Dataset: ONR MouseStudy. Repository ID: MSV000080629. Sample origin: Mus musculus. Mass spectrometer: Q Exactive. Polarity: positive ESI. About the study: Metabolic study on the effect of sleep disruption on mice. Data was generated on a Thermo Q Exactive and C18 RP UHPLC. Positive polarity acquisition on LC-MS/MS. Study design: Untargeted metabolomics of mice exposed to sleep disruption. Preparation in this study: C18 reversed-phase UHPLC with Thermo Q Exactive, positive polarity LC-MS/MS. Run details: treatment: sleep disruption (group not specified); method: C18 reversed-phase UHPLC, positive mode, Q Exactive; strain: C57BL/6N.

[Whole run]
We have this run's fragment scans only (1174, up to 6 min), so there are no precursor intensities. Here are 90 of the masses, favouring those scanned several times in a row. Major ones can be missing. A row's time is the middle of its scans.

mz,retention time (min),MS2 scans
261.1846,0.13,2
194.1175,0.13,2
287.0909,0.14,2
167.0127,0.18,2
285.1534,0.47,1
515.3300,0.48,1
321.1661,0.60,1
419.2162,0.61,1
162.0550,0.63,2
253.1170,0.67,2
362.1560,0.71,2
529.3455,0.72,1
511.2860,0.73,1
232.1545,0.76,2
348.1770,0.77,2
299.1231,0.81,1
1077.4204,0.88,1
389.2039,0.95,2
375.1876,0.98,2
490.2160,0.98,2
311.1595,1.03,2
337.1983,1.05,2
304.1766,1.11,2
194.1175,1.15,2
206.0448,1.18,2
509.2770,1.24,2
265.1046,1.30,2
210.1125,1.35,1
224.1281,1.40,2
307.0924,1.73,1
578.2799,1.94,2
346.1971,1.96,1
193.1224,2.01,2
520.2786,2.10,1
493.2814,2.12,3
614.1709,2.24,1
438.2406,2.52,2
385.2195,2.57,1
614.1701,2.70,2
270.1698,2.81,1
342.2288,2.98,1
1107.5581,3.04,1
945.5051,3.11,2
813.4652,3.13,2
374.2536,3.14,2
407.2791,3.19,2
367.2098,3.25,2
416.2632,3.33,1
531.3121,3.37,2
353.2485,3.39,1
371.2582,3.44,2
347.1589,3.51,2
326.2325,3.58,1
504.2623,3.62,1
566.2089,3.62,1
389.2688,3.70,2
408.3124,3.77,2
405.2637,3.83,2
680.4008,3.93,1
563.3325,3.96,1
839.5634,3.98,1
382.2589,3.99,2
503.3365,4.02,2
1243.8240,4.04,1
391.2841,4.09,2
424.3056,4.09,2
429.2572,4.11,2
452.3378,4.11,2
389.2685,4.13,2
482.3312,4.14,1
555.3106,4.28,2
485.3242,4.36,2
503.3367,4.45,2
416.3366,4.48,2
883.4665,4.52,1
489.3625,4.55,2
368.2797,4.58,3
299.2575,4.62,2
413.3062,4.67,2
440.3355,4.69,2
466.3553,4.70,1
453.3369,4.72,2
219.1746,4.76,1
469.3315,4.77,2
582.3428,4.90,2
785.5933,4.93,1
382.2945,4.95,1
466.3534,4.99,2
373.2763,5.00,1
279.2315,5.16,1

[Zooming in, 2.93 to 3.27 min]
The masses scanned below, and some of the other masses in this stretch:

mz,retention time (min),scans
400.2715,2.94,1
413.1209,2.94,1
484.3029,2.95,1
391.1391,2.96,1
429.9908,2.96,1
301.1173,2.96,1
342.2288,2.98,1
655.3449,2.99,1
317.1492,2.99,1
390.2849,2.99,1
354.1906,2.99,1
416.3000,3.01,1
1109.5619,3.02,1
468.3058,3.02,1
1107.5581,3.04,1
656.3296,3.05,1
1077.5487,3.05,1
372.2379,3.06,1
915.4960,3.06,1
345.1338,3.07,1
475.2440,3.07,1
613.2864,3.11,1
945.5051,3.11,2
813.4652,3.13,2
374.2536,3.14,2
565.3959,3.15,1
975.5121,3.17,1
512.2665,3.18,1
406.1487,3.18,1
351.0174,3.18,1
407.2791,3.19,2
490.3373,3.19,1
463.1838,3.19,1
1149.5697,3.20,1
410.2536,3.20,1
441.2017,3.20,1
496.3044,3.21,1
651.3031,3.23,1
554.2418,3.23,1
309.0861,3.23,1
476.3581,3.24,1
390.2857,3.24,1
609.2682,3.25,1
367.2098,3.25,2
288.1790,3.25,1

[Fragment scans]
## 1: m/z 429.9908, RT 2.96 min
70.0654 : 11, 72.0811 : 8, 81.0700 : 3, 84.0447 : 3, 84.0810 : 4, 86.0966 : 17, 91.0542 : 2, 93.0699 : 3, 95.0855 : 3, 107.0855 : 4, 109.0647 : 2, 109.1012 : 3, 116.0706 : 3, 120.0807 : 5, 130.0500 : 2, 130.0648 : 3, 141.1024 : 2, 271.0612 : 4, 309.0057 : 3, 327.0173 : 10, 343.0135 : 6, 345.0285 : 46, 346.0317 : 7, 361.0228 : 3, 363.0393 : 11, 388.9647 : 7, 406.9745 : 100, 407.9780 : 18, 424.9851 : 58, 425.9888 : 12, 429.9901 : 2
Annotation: Low-mass fragments fit 120.0807 C8H10N+, 86.0966 C5H12N+, 72.0811 C4H10N+, 70.0654 C4H8N+. No confident formula. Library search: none.

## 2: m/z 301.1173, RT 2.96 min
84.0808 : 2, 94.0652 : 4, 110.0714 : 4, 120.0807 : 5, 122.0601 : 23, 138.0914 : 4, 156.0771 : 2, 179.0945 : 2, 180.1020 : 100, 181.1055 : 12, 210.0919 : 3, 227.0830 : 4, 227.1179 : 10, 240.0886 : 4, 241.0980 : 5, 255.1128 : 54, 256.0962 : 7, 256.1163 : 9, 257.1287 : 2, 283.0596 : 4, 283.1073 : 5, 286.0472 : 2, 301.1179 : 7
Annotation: Ion C16H17N2O4+, likely [M+H]+ of C16H16N2O4; structure open. (p = 0.86).
Peak formulas, by exact mass:
  301.1179 precursor
  283.1073 C16H15N2O3+ loss of H2O
  256.0962 C15H14NO3+ loss of CH3NO
  255.1128 C15H15N2O2+ loss of CH2O2
  241.0980 C14H13N2O2+ loss of C2H4O2
  227.1179 C14H15N2O+ loss of C2H2O3
  180.1020 C10H14NO2+
  122.0601 C7H8NO+
  120.0807 C8H10N+

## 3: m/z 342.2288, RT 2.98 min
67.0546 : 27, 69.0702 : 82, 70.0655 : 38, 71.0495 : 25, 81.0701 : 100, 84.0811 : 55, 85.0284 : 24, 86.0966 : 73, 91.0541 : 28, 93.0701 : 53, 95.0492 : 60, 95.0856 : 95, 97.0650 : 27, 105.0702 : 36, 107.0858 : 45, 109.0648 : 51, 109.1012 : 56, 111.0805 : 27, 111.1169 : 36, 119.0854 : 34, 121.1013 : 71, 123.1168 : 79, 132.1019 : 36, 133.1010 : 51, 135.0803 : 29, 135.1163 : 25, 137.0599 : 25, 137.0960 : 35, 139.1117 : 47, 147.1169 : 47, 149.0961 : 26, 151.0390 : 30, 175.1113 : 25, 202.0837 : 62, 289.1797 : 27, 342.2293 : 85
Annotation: Low-mass fragments fit 147.1169 C11H15+, 135.1163 C10H15+, 133.1010 C10H13+, 123.1168 C9H15+, 119.0854 C9H11+, 111.1169 C8H15+, 109.1012 C8H13+, 107.0858 C8H11+, 105.0702 C8H9+, 97.0650 C6H9O+, 95.0856 C7H11+, 93.0701 C7H9+, 91.0541 C7H7+, 86.0966 C5H12N+, 85.0284 C4H5O2+, 84.0811 C5H10N+, 81.0701 C6H9+, 71.0495 C4H7O+, 70.0655 C4H8N+, 69.0702 C5H9+, 67.0546 C5H7+. Ranked ion formulas (unconfirmed): C18H32NO5+ 0.44. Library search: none.

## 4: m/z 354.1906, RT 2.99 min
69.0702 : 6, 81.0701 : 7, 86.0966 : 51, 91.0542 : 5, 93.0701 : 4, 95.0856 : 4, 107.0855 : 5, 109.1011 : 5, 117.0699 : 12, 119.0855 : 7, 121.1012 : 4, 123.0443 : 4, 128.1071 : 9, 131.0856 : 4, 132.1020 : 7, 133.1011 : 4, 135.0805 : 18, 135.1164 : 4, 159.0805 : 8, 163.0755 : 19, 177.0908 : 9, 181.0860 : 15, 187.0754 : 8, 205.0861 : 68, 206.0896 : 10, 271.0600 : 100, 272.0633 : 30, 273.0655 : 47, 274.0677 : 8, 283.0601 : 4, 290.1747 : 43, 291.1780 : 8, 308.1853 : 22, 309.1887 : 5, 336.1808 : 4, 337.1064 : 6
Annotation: Ion C18H28NO6+, likely [M+H]+ of C18H27NO6; structure open. (p = 0.91). Class: Carboxylic acids and derivatives.
Peak formulas, by exact mass:
  336.1808 C18H26NO5+ loss of H2O
  308.1853 C17H26NO4+ loss of CH2O2
  290.1747 C17H24NO3+ loss of CH2O2 + H2O
  205.0861 C12H13O3+
  187.0754 C12H11O2+
  181.0860 C10H13O3+
  177.0908 C11H13O2+
  163.0755 C10H11O2+
  159.0805 C11H11O+
  135.0805 C9H11O+
  133.1011 C10H13+
  132.1020 C6H14NO2+
  131.0856 C10H11+
  128.1071 C7H14NO+
  119.0855 C9H11+
  117.0699 C9H9+
  109.1011 C8H13+
  107.0855 C8H11+
  95.0856 C7H11+
  93.0701 C7H9+
  91.0542 C7H7+
  86.0966 C5H12N+
  81.0701 C6H9+
  69.0702 C5H9+
Possible structures for C18H27NO6 [M+H]+ (probability):
  CCC(C)C(NC(=O)CC1CCC(=O)C1CC=CCC(=O)O)C(=O)O: 48%
  other: 52%

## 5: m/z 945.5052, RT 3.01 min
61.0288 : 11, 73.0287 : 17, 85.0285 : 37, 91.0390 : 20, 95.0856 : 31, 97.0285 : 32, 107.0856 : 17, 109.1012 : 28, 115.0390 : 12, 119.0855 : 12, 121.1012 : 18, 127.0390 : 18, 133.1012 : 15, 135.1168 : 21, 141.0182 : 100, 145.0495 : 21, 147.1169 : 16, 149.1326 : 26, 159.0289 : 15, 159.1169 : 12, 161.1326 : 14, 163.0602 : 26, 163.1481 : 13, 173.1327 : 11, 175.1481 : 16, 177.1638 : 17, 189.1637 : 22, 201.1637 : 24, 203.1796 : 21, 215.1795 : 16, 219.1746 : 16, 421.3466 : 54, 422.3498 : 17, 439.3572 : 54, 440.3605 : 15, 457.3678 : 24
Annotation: Ion C47H77O19+, likely [M+H]+ of C47H76O19; structure open. (p = 0.99).
Peak formulas, by exact mass:
  457.3678 C30H49O3+
  439.3572 C30H47O2+
  421.3466 C30H45O+
  219.1746 C15H23O+
  215.1795 C16H23+
  203.1796 C15H23+
  201.1637 C15H21+
  189.1637 C14H21+
  177.1638 C13H21+
  175.1481 C13H19+
  173.1327 C13H17+
  163.1481 C12H19+
  163.0602 C6H11O5+
  161.1326 C12H17+
  159.1169 C12H15+
  159.0289 C6H7O5+
  149.1326 C11H17+
  147.1169 C11H15+
  145.0495 C6H9O4+
  141.0182 C6H5O4+
  135.1168 C10H15+
  133.1012 C10H13+
  127.0390 C6H7O3+
  119.0855 C9H11+
  115.0390 C5H7O3+
  109.1012 C8H13+
  107.0856 C8H11+
  97.0285 C5H5O2+
  95.0856 C7H11+
  91.0390 C3H7O3+
  85.0285 C4H5O2+
  73.0287 C3H5O2+
  61.0288 C2H5O2+
Possible structures for C47H76O19 [M+H]+ (probability):
  Kudzusaponin SA2, CC1(C)CC2C3=CCC4C5(C)CCC(OC6OC(C(=O)O)C(O)C(O)C6OC6OC(CO)C(O)C(O)C6O)C(C)(CO)C5CCC4(C)C3(C)CCC2(C)C(OC2OCC(O)C(O)C2O)C1O: 15%
  other: 85%

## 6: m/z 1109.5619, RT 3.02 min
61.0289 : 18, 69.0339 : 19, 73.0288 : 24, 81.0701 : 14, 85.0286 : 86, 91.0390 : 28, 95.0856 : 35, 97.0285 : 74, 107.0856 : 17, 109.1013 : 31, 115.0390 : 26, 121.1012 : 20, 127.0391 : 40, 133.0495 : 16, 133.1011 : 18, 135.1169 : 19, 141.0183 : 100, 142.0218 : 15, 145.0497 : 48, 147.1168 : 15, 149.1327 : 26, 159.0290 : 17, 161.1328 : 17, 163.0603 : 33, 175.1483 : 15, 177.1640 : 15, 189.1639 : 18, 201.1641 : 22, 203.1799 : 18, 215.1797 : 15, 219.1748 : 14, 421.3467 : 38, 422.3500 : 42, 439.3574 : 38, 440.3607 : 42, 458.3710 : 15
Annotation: Tentatively CC1(C)CC2C3=CCC4C5(C)CCC(OC6OC(C(=O)O)C(O)C(O)C6OC6OC(CO)C(O)C(O)C6OC6OC(CO)C(O)C(O)C6O)C(C)(CO)C5CCC4(C)C3(C)CCC2(C)C(OC2OCC(O)C(O)C2O)C1O or a related isomer (C53H86O24, [M+H]+). (p = 0.52) Class: Prenol lipids. What was isolated is the M+2 isotope of that ion.

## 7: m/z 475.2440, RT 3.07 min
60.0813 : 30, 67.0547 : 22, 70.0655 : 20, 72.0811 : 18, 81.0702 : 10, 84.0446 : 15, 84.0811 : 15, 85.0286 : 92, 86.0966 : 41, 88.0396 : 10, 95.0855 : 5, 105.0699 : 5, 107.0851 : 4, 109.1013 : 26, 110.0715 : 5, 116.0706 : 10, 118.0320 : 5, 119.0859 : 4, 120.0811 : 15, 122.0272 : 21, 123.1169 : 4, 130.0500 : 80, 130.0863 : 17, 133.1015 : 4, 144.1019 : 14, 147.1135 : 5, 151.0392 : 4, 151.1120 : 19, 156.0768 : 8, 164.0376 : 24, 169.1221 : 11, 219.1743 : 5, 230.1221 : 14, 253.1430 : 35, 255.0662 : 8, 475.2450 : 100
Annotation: Ion formula probably C22H39N2O7S+. (p = 0.68).
Peak formulas, by exact mass:
  475.2450 precursor
  253.1430 C14H21O4+
  230.1221 C11H20NO2S+
  219.1743 C15H23O+
  169.1221 C10H17O2+
  164.0376 C5H10NO3S+
  151.1120 C10H15O+
  151.0392 C8H7O3+
  147.1135 C6H15N2O2+
  144.1019 C7H14NO2+
  133.1015 C10H13+
  130.0863 C6H12NO2+
  130.0500 C5H8NO3+
  123.1169 C9H15+
  122.0272 C3H8NO2S+
  120.0811 C8H10N+
  118.0320 C4H8NOS+
  116.0706 C5H10NO2+
  109.1013 C8H13+
  107.0851 C8H11+
  105.0699 C8H9+
  95.0855 C7H11+
  88.0396 C3H6NO2+
  86.0966 C5H12N+
  85.0286 C4H5O2+
  84.0811 C5H10N+
  84.0446 C4H6NO+
  81.0702 C6H9+
  72.0811 C4H10N+
  70.0655 C4H8N+
  67.0547 C5H7+
  60.0813 C3H10N+
Possible structures for C22H38N2O7S [M+H]+ (probability):
  CCCCCC=CC(CC(=O)OC(CC(=O)[O-])C[N+](C)(C)C)SCC(NC(C)=O)C(=O)O (in silico): 12%
  CCCCCC=CC(CC(=O)OC(CCC(=O)[O-])[N+](C)(C)C)SCC(NC(C)=O)C(=O)O (in silico): 3%
  other: 85%

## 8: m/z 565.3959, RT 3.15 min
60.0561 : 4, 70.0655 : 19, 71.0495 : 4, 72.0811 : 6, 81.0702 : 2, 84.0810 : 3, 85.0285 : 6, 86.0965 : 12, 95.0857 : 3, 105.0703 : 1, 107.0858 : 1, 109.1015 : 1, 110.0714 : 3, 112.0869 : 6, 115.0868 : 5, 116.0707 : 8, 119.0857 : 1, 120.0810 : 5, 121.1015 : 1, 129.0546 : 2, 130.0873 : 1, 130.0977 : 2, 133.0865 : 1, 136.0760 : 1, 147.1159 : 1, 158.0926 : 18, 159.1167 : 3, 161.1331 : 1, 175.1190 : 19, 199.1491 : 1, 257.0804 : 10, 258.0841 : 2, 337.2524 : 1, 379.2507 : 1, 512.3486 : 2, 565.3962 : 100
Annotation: Likely Arg-CA, CC(CCC(=O)NC(CCCNC(=N)N)C(=O)O)C1CCC2C3C(O)CC4CC(O)CCC4(C)C3CC(O)C12C or a close isomer (C30H52N4O6, [M+H]+). (p = 0.89). Class: Steroids and steroid derivatives.
Peak formulas, by exact mass:
  565.3962 precursor
  512.3486 C30H46N3O4+ loss of 2 H2O + NH3
  257.0804 C15H13O4+
  199.1491 C15H19+
  175.1190 C6H15N4O2+
  161.1331 C12H17+
  159.1167 C12H15+
  158.0926 C6H12N3O2+
  136.0760 C8H10NO+
  130.0977 C5H12N3O+
  130.0873 C6H12NO2+
  129.0546 C6H9O3+
  120.0810 C8H10N+
  119.0857 C9H11+
  116.0707 C5H10NO2+
  115.0868 C5H11N2O+
  112.0869 C5H10N3+
  110.0714 C5H8N3+
  109.1015 C8H13+
  107.0858 C8H11+
  105.0703 C8H9+
  95.0857 C7H11+
  86.0965 C5H12N+
  85.0285 C4H5O2+
  84.0810 C5H10N+
  81.0702 C6H9+
  72.0811 C4H10N+
  71.0495 C4H7O+
  70.0655 C4H8N+

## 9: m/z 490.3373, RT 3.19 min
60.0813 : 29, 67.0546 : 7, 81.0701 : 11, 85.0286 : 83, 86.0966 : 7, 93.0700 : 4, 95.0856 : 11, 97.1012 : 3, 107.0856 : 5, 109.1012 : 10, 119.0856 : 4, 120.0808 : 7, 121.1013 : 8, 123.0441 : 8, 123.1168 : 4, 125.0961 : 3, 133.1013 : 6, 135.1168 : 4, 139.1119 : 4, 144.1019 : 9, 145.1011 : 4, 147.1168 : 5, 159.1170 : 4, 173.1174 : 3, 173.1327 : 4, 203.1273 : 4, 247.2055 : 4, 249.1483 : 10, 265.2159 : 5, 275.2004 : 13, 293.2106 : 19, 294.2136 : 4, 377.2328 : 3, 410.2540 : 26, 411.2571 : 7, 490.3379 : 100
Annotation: A weak lead: CAR 18:1;O4, C25H47NO8, [M+H]+. (p = 0.86).
Peak formulas, by exact mass:
  490.3379 precursor
  410.2540 C22H36NO6+
  265.2159 C17H29O2+
  249.1483 C15H21O3+
  247.2055 C17H27O+
  203.1273 C10H19O4+
  173.1327 C13H17+
  159.1170 C12H15+
  147.1168 C11H15+
  145.1011 C11H13+
  144.1019 C7H14NO2+
  139.1119 C9H15O+
  135.1168 C10H15+
  133.1013 C10H13+
  125.0961 C8H13O+
  123.1168 C9H15+
  123.0441 C7H7O2+
  120.0808 C8H10N+
  119.0856 C9H11+
  109.1012 C8H13+
  107.0856 C8H11+
  97.1012 C7H13+
  95.0856 C7H11+
  93.0700 C7H9+
  86.0966 C5H12N+
  85.0286 C4H5O2+
  81.0701 C6H9+
  67.0546 C5H7+
  60.0813 C3H10N+

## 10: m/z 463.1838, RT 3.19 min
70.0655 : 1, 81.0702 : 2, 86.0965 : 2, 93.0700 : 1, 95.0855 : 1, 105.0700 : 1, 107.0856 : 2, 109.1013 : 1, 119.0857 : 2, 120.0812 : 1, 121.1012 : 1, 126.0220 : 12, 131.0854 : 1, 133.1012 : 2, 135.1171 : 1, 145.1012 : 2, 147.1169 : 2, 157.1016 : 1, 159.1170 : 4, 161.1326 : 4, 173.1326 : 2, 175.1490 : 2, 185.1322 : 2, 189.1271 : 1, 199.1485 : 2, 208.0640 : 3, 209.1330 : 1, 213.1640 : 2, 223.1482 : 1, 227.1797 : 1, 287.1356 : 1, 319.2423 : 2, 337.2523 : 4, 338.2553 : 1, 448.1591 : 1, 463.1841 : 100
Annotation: Tentatively Diferuloyl putrescine, COc1cc(C=CC(=O)NCCCCNC(=O)C=Cc2ccc(O)c(OC)c2)ccc1O (C24H28N2O6, [M+Na]+). A better scan would help confirm this. (p = 0.61).
Peak formulas, by exact mass:
  463.1841 precursor
  448.1591 C23H25N2NaO6+•
  287.1356 C14H20N2NaO3+
  227.1797 C17H23+
  223.1482 C17H19+
  213.1640 C16H21+
  209.1330 C16H17+
  208.0640 C13H8N2O+•
  199.1485 C15H19+
  189.1271 C13H17O+
  185.1322 C14H17+
  175.1490 C13H19+
  173.1326 C13H17+
  161.1326 C12H17+
  159.1170 C12H15+
  157.1016 C12H13+
  147.1169 C11H15+
  145.1012 C11H13+
  135.1171 C10H15+
  133.1012 C10H13+
  131.0854 C10H11+
  120.0812 C8H10N+
  119.0857 C9H11+
  109.1013 C8H13+
  107.0856 C8H11+
  105.0700 C8H9+
  95.0855 C7H11+
  93.0700 C7H9+
  86.0965 C5H12N+
  81.0702 C6H9+
  70.0655 C4H8N+
Possible structures for C24H28N2O6 [M+Na]+ (probability):
  Diferuloyl putrescine, COc1cc(C=CC(=O)NCCCCNC(=O)C=Cc2ccc(O)c(OC)c2)ccc1O: 61%
  COc1ccc(C=CC(=O)NCCCCNC(=O)C=Cc2ccc(OC)c(O)c2)cc1O: 4%
  other: 35%

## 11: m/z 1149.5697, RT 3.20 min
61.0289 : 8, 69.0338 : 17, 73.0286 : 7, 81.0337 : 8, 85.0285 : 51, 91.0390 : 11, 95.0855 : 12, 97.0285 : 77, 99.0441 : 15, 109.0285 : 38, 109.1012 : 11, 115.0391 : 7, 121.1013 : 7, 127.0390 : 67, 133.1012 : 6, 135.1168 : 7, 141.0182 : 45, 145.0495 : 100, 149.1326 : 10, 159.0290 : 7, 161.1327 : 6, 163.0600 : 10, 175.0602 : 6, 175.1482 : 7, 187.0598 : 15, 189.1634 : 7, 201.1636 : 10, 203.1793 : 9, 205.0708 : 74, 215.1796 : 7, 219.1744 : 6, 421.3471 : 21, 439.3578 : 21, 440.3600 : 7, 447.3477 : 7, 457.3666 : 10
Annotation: Tentatively CC(=O)OC1CC(C)(C)CC2C3=CCC4C5(C)CCC(OC6OC(C(=O)O)C(O)C(OC7OCC(O)C(O)C7OC7OC(CO)C(O)C(O)C7O)C6OC6OC(CO)C(O)C(O)C6O)C(C)(C)C5CCC4(C)C3(C)CC(O)C12CO or a related isomer (C55H88O25, [M+H]+). (p = 0.51).
Peak formulas, by exact mass:
  457.3666 C30H49O3+
  447.3477 C28H47O4+
  439.3578 C30H47O2+
  421.3471 C30H45O+
  219.1744 C15H23O+
  215.1796 C16H23+
  205.0708 C8H13O6+
  203.1793 C15H23+
  201.1636 C15H21+
  189.1634 C14H21+
  187.0598 C8H11O5+
  175.1482 C13H19+
  175.0602 C7H11O5+
  163.0600 C6H11O5+
  161.1327 C12H17+
  159.0290 C6H7O5+
  149.1326 C11H17+
  145.0495 C6H9O4+
  141.0182 C6H5O4+
  135.1168 C10H15+
  133.1012 C10H13+
  127.0390 C6H7O3+
  115.0391 C5H7O3+
  109.1012 C8H13+
  109.0285 C6H5O2+
  99.0441 C5H7O2+
  97.0285 C5H5O2+
  95.0855 C7H11+
  91.0390 C3H7O3+
  85.0285 C4H5O2+
  81.0337 C5H5O+
  73.0286 C3H5O2+
  69.0338 C4H5O+
  61.0289 C2H5O2+

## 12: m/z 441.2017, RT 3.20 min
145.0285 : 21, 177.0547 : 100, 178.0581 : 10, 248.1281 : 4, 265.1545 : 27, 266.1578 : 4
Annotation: Comes out with scan 10, and the two masses fit one molecule, C24H28N2O6, as [M+Na]+ there and [M+H]+ here. Level 2: Diferuloyl putrescine | C24H28N2O6 | [M+H]+ | COc1cc(C=CC(=O)NCCCCNC(=O)C=Cc2ccc(O)c(OC)c2)ccc1O. Belongs to Phenols.
Peak formulas, by exact mass:
  265.1545 C14H21N2O3+ (*NCCCCNC(=O)C=Cc1ccc(O)c(OC)c1)
  248.1281 C14H18NO3+ (*CCCCNC(=O)C=Cc1ccc(O)c(OC)c1)
  177.0547 C10H9O3+ feruloyl acylium
  145.0285 C9H5O2+

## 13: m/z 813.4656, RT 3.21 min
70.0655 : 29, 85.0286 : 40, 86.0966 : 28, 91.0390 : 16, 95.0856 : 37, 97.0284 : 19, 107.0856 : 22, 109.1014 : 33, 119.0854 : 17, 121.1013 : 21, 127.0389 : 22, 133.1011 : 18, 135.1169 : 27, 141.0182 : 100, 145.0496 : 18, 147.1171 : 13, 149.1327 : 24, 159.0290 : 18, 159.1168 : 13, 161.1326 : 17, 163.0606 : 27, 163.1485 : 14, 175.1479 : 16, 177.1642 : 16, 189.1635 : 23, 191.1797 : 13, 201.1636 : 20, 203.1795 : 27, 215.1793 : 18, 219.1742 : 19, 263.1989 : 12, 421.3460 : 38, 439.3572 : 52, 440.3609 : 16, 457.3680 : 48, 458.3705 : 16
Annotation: Low-mass fragments fit 163.1485 C12H19+, 161.1326 C12H17+, 159.1168 C12H15+, 149.1327 C11H17+, 147.1171 C11H15+, 135.1169 C10H15+, 133.1011 C10H13+, 119.0854 C9H11+, 109.1014 C8H13+, 107.0856 C8H11+, 95.0856 C7H11+, 91.0390 C3H7O3+, 86.0966 C5H12N+, 85.0286 C4H5O2+, 70.0655 C4H8N+. No confident formula. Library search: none.

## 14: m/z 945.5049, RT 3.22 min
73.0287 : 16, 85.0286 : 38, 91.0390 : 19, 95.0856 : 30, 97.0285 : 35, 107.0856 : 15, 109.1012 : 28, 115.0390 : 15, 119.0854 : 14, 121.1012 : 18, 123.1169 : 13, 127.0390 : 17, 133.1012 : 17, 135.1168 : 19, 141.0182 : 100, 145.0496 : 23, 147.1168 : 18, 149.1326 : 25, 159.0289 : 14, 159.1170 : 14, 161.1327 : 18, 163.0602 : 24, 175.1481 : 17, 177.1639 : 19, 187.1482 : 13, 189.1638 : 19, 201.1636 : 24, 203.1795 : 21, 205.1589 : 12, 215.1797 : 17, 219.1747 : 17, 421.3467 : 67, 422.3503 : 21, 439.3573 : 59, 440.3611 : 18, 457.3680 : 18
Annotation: Ion C47H77O19+, likely [M+H]+ of C47H76O19; structure open. (p = 0.99).
Peak formulas, by exact mass:
  457.3680 C30H49O3+
  439.3573 C30H47O2+
  421.3467 C30H45O+
  219.1747 C15H23O+
  215.1797 C16H23+
  205.1589 C14H21O+
  203.1795 C15H23+
  201.1636 C15H21+
  189.1638 C14H21+
  187.1482 C14H19+
  177.1639 C13H21+
  175.1481 C13H19+
  163.0602 C6H11O5+
  161.1327 C12H17+
  159.1170 C12H15+
  159.0289 C6H7O5+
  149.1326 C11H17+
  147.1168 C11H15+
  145.0496 C6H9O4+
  141.0182 C6H5O4+
  135.1168 C10H15+
  133.1012 C10H13+
  127.0390 C6H7O3+
  123.1169 C9H15+
  119.0854 C9H11+
  115.0390 C5H7O3+
  109.1012 C8H13+
  107.0856 C8H11+
  97.0285 C5H5O2+
  95.0856 C7H11+
  91.0390 C3H7O3+
  85.0286 C4H5O2+
  73.0287 C3H5O2+
Possible structures for C47H76O19 [M+H]+ (probability):
  Kudzusaponin SA2, CC1(C)CC2C3=CCC4C5(C)CCC(OC6OC(C(=O)O)C(O)C(O)C6OC6OC(CO)C(O)C(O)C6O)C(C)(CO)C5CCC4(C)C3(C)CCC2(C)C(OC2OCC(O)C(O)C2O)C1O: 15%
  other: 85%

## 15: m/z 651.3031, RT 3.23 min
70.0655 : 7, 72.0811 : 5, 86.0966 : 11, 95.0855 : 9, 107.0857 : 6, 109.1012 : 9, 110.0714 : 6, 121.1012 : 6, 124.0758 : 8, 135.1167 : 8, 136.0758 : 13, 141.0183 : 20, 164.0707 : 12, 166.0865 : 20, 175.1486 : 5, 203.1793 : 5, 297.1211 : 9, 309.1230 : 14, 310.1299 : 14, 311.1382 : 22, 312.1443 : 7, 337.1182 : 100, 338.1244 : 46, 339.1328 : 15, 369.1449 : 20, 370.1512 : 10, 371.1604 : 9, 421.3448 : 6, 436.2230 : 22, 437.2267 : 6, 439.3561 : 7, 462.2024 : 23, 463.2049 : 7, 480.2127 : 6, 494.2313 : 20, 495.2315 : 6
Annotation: Low-mass fragments fit 135.1167 C10H15+, 109.1012 C8H13+, 107.0857 C8H11+, 95.0855 C7H11+, 86.0966 C5H12N+, 70.0655 C4H8N+. No confident formula. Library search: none.

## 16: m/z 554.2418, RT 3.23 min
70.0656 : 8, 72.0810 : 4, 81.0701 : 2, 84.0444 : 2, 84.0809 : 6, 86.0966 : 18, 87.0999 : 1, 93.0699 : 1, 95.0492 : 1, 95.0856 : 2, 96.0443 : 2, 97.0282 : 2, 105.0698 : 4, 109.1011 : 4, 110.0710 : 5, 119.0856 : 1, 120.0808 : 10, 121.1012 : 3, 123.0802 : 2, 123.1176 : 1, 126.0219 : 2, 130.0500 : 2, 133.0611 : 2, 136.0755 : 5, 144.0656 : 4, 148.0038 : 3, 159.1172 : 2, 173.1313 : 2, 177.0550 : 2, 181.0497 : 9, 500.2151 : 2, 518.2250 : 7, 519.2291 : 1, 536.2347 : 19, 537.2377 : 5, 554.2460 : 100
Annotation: Low-mass fragments fit 159.1172 C12H15+, 144.0656 C6H10NO3+, 130.0500 C5H8NO3+, 123.1176 C9H15+, 120.0808 C8H10N+, 119.0856 C9H11+, 110.0710 C5H8N3+, 109.1011 C8H13+, 105.0698 C8H9+, 95.0856 C7H11+, 93.0699 C7H9+, 86.0966 C5H12N+, 84.0809 C5H10N+, 84.0444 C4H6NO+, 81.0701 C6H9+, 72.0810 C4H10N+, 70.0656 C4H8N+. No confident formula. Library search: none.

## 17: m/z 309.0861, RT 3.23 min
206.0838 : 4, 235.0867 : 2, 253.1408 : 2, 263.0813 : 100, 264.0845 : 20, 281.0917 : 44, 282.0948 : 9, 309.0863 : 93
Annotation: Likely Flazin, O=C(O)c1cc2c([nH]c3ccccc32)c(-c2ccc(CO)o2)n1 (C17H12N2O4, [M+H]+). (p = 0.75).
Peak formulas, by exact mass:
  309.0863 precursor
  281.0917 C16H13N2O3+ loss of CO
  263.0813 C16H11N2O2+ loss of CH2O2
Possible structures for C17H12N2O4 [M+H]+ (probability):
  Flazin, O=C(O)c1cc2c([nH]c3ccccc32)c(-c2ccc(CO)o2)n1: 75%
  other: 25%

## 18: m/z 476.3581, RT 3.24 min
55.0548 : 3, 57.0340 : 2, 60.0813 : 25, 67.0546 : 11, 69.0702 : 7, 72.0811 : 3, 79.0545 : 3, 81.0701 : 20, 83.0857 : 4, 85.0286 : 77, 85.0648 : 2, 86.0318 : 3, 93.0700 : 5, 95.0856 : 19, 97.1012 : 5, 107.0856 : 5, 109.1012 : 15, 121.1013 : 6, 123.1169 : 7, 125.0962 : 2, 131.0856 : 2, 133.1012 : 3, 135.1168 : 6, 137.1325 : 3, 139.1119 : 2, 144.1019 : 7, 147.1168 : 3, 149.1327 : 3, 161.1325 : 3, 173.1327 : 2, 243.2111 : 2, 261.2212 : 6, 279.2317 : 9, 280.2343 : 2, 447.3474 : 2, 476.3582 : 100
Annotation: A weak lead: CAR 18:0;O3, C25H49NO7, [M+H]+. (p = 0.82).
Peak formulas, by exact mass:
  476.3582 precursor
  261.2212 C18H29O+
  144.1019 C7H14NO2+
  135.1168 C10H15+
  123.1169 C9H15+
  109.1012 C8H13+
  107.0856 C8H11+
  97.1012 C7H13+
  95.0856 C7H11+
  93.0700 C7H9+
  85.0286 C4H5O2+
  83.0857 C6H11+
  81.0701 C6H9+
  69.0702 C5H9+
  67.0546 C5H7+
  60.0813 C3H10N+

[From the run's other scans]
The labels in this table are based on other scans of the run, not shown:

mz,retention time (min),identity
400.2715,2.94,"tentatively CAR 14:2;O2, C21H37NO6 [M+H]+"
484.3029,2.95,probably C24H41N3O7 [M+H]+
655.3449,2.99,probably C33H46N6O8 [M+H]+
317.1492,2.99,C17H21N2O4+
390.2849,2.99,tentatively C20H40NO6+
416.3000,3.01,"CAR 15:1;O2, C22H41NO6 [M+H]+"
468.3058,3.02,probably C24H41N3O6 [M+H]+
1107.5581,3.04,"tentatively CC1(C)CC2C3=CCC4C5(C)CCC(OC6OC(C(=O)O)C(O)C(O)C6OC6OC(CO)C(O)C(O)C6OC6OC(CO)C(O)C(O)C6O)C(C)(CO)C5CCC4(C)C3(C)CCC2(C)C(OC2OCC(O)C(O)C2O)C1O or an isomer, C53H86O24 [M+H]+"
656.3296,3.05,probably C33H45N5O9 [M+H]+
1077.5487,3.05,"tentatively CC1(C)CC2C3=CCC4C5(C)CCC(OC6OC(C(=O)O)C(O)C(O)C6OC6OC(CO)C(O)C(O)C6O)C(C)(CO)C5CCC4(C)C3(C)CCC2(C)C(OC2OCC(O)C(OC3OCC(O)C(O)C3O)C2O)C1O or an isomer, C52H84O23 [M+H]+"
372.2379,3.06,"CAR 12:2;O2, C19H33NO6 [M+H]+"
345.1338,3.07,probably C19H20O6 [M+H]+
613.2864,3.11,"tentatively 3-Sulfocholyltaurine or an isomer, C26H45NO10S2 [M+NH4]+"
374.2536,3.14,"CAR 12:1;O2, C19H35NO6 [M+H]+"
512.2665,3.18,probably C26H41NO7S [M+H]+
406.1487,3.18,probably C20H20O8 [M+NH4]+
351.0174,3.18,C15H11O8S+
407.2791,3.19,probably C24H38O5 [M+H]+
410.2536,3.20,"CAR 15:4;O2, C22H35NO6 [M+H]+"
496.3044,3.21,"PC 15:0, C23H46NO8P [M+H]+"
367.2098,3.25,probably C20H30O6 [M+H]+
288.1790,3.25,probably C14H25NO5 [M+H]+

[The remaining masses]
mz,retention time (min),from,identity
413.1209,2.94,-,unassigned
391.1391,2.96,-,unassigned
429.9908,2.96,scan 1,unassigned
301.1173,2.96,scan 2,probably C16H16N2O4 [M+H]+
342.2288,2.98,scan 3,unassigned
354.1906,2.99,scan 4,probably C18H27NO6 [M+H]+
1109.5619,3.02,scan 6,perhaps an isotope peak of C53H87O24+
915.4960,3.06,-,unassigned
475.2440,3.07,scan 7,tentatively C22H39N2O7S+
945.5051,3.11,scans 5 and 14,probably C47H76O19 [M+H]+
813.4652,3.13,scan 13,unassigned
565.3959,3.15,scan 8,"likely Arg-CA or an isomer, C30H52N4O6 [M+H]+"
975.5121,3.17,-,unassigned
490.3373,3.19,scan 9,"tentatively CAR 18:1;O4, C25H47NO8 [M+H]+"
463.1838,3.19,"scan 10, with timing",probably [M+Na]+ of the molecule that gives 441.2017 (putatively Diferuloyl putrescine)
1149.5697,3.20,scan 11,"tentatively CC(=O)OC1CC(C)(C)CC2C3=CCC4C5(C)CCC(OC6OC(C(=O)O)C(O)C(OC7OCC(O)C(O)C7OC7OC(CO)C(O)C(O)C7O)C6OC6OC(CO)C(O)C(O)C6O)C(C)(C)C5CCC4(C)C3(C)CC(O)C12CO or an isomer, C55H88O25 [M+H]+"
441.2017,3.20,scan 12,"putatively Diferuloyl putrescine, C24H28N2O6 [M+H]+"
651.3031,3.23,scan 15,unassigned
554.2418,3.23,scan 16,unassigned
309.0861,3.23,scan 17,"likely Flazin, C17H12N2O4 [M+H]+"
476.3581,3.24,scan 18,"tentatively CAR 18:0;O3, C25H49NO7 [M+H]+"
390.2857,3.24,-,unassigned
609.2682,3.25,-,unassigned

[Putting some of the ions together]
- At 3.20 min, 2 masses probably come from one molecule, putatively Diferuloyl putrescine (C24H28N2O6): 441.2017 [M+H]+ and 463.1838 [M+Na]+.